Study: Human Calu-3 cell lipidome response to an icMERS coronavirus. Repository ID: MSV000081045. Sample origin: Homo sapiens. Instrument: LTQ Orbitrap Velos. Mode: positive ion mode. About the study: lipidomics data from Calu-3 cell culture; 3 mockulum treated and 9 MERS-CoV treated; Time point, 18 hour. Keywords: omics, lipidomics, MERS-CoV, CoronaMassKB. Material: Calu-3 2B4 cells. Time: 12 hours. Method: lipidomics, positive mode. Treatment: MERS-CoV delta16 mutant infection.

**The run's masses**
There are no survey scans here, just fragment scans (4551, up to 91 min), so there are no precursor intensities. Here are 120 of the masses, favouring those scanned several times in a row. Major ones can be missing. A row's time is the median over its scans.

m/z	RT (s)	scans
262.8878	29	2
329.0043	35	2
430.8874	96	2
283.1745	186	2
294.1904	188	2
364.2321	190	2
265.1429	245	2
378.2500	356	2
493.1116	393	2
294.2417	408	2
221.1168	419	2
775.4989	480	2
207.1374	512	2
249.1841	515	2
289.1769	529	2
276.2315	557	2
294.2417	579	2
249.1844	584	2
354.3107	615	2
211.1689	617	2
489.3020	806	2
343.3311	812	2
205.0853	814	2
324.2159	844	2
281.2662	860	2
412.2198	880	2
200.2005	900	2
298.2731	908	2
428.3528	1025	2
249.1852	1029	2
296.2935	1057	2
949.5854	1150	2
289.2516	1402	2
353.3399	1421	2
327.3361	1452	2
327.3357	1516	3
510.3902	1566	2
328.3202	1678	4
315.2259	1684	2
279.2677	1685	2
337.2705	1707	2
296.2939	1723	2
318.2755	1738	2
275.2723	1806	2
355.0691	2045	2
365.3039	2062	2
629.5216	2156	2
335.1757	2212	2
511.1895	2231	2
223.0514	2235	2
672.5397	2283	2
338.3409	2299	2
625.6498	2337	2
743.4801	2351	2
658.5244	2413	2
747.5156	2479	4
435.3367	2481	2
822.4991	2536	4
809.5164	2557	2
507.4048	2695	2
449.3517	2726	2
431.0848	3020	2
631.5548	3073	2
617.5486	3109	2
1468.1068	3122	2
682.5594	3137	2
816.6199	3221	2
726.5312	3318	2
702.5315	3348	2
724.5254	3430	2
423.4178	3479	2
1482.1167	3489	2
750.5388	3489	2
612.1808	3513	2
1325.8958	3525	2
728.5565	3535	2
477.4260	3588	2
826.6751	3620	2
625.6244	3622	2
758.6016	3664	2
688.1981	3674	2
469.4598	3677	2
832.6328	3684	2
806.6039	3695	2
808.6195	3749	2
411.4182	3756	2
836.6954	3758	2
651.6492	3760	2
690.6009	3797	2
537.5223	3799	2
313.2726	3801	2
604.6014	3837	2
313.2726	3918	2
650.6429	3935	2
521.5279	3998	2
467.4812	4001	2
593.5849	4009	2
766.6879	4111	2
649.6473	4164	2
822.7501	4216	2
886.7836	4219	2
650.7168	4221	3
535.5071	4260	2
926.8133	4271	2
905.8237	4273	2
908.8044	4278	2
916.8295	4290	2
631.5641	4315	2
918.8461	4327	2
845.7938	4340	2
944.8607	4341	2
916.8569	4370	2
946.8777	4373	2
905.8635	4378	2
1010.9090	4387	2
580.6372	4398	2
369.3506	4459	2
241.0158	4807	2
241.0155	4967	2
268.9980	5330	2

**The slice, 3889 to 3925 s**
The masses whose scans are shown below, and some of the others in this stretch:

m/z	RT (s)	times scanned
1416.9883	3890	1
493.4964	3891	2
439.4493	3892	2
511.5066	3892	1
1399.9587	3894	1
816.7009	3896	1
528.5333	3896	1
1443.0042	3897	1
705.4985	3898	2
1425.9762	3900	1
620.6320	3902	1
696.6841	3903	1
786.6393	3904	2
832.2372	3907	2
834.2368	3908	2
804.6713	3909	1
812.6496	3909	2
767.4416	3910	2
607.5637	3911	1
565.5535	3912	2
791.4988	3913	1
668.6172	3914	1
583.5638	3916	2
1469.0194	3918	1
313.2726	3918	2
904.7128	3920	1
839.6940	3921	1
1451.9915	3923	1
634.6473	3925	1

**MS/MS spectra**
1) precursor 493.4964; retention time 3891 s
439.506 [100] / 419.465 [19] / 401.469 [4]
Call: Tentative composition C33H65O2+. A better scan would help confirm this. Much of the strong signal is not assigned to this ion.

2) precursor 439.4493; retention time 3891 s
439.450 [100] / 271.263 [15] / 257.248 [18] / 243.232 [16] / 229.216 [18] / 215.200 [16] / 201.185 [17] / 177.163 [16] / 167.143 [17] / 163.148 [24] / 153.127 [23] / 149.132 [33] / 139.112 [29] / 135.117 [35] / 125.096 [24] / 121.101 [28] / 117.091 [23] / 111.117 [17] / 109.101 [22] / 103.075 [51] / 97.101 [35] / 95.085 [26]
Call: Composition C29H59O2+; not identified further. (p = 0.95)

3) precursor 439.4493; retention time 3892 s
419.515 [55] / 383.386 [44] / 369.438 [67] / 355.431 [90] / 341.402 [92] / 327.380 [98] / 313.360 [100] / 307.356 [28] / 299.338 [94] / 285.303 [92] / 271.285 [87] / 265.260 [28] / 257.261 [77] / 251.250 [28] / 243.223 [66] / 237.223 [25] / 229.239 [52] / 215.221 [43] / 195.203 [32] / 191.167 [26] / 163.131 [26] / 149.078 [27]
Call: Neutral losses: C4H8 to 383.386. Composition C29H59O2+; not identified further. A better scan would help confirm this. Much of the strong signal is not assigned to this ion.

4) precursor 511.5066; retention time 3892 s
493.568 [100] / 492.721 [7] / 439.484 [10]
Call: Composition C33H67O3+; not identified further. A better scan would help confirm this.

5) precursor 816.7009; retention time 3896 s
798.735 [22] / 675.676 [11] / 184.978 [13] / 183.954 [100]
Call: Tentative composition C47H96N2O6P+. The selected precursor is its M+1 isotope peak.

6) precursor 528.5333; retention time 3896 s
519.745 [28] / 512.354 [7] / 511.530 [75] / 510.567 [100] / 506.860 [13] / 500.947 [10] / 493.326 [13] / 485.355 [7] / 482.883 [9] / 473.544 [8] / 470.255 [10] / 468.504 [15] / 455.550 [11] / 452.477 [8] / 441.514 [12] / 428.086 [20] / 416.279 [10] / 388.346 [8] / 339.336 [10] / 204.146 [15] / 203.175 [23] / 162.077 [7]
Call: Tentative composition C33H70NO3+. A better scan would help confirm this.

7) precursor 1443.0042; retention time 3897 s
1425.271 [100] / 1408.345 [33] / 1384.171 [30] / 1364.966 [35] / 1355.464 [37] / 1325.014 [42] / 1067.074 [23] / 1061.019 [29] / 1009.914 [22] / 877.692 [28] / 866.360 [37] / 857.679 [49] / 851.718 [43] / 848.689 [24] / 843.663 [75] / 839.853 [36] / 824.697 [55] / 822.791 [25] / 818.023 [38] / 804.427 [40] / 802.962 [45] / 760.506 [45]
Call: Tentative composition C79H146NO17P2+. A better scan would help confirm this. Much of the strong signal is not assigned to this ion.

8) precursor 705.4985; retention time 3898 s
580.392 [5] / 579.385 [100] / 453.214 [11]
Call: Tentative composition C45H70O4P+. A better scan would help confirm this. Much of the strong signal is not assigned to this ion.

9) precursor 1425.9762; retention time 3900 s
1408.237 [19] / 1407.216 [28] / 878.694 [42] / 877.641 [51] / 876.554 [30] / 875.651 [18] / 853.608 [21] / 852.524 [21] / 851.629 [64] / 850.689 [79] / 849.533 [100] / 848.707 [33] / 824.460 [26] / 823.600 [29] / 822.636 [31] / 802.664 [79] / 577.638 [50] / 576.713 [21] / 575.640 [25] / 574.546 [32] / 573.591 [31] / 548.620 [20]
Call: Tentative composition C79H143O17P2+. Another ion of the same compound would help confirm this. Much of the strong signal is not assigned to this ion.

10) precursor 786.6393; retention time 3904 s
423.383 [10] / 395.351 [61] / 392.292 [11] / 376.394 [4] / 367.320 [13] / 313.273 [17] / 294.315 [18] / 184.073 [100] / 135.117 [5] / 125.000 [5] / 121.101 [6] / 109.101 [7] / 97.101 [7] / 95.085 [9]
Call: Tentatively the lipid PE O-40:2 (C45H88NO7P, [M+H]+). (p = 0.55)

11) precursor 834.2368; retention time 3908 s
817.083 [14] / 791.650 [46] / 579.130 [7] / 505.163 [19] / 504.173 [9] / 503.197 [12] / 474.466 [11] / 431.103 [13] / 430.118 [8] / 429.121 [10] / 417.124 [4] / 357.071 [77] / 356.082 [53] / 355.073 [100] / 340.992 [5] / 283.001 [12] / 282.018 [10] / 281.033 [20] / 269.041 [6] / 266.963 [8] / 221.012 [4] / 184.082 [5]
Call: Reads as siloxane background ion. A better scan would help confirm this. (p = 0.93)

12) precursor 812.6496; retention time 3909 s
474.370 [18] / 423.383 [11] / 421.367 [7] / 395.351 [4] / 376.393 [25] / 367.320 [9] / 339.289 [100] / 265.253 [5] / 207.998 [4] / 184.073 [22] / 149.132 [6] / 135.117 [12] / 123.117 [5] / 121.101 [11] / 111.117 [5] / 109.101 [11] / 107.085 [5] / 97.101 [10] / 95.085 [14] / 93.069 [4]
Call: C47H91NO7P+; most likely C47H90NO7P as [M+H]+. No structure assigned. (p = 0.97)

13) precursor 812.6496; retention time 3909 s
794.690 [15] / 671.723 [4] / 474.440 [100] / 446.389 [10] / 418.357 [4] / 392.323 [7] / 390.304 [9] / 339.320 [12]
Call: Likely the lipid PE 42:1 (C47H92NO8P, [M+H-H2O]+). (p = 0.71)

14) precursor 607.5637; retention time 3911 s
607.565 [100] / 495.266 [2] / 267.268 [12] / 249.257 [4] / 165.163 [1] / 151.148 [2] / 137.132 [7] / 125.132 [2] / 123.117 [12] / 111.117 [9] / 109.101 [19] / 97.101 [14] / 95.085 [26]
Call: Composition C39H75O4+; not identified further. (p = 1.00)

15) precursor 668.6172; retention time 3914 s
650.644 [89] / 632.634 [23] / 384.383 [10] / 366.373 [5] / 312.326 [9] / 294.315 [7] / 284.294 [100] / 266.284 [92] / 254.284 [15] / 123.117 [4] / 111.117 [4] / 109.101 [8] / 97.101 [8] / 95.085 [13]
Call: Fragments with one fitting formula: 109.101 C8H13+, 97.101 C7H13+, 95.085 C7H11+. Formula: undetermined. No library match.

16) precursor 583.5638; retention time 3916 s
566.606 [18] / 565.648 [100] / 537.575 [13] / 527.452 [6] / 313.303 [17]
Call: Tentative composition C37H75O4+. A better scan would help confirm this.

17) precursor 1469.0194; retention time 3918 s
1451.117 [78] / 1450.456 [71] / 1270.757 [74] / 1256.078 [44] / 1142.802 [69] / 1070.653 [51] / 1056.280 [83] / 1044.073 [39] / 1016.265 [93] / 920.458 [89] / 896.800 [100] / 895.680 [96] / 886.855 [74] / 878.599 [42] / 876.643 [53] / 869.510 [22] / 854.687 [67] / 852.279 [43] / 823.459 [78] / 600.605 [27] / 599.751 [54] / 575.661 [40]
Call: Tentative composition C81H148NO17P2+. A better scan would help confirm this. Much of the strong signal is not assigned to this ion.

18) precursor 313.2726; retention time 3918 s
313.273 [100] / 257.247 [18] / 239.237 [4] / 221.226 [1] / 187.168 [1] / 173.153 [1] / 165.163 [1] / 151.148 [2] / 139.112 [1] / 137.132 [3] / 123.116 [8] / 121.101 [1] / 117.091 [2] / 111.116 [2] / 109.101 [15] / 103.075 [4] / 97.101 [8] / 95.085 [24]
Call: Composition C19H37O3+; not identified further. (p = 1.00)

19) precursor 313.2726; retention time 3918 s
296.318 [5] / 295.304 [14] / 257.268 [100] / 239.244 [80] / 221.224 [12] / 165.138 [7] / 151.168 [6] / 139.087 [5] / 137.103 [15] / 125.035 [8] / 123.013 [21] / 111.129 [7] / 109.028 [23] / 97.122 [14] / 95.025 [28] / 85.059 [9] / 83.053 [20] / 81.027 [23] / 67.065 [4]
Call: Tentative composition C19H37O3+. A better scan would help confirm this.

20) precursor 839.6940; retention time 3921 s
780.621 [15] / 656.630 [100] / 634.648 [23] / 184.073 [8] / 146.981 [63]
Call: Neutral losses: C3H9N to 780.621. C47H97N2NaO6P+; most likely C47H97N2O6P as [M+Na]+. No structure assigned. (p = 0.75) Likely class: Sphingolipids.

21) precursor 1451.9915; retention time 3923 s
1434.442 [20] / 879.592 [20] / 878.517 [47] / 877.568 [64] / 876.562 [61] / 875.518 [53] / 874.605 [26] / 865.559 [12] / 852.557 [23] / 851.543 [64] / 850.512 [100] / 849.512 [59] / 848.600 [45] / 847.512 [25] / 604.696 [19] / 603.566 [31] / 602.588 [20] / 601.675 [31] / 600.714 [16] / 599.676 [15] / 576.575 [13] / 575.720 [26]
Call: Tentative composition C81H145O17P2+. Another ion of the same compound would help confirm this. Much of the strong signal is not assigned to this ion.

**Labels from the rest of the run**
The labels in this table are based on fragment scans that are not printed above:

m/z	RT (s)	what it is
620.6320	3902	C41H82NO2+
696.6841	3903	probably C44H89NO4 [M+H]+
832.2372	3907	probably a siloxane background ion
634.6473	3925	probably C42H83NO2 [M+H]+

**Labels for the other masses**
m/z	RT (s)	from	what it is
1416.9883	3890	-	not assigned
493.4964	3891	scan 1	tentatively C33H65O2+ (the spectrum may be mixed)
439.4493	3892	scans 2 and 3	C29H59O2+
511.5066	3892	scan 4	probably C33H67O3+
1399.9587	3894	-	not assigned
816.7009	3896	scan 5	perhaps an isotope peak of C47H96N2O6P+
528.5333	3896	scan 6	tentatively C33H70NO3+
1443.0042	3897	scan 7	tentatively C79H146NO17P2+ (the spectrum may be mixed)
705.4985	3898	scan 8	tentatively C45H70O4P+ (the spectrum may be mixed)
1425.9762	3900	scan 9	tentatively C79H143O17P2+ (the spectrum may be mixed)
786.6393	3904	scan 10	tentatively PE O-40:2, C45H88NO7P [M+H]+
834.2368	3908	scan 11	probably a siloxane background ion
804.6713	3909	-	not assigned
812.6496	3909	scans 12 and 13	likely PE 42:1, C47H92NO8P [M+H-H2O]+
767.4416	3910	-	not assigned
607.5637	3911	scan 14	C39H75O4+
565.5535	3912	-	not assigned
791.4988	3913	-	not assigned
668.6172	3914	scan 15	not assigned
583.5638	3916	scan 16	tentatively C37H75O4+
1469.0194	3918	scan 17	tentatively C81H148NO17P2+ (the spectrum may be mixed)
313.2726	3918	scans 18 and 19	C19H37O3+
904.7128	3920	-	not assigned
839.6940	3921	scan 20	probably C47H97N2O6P [M+Na]+
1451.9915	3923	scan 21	tentatively C81H145O17P2+ (the spectrum may be mixed)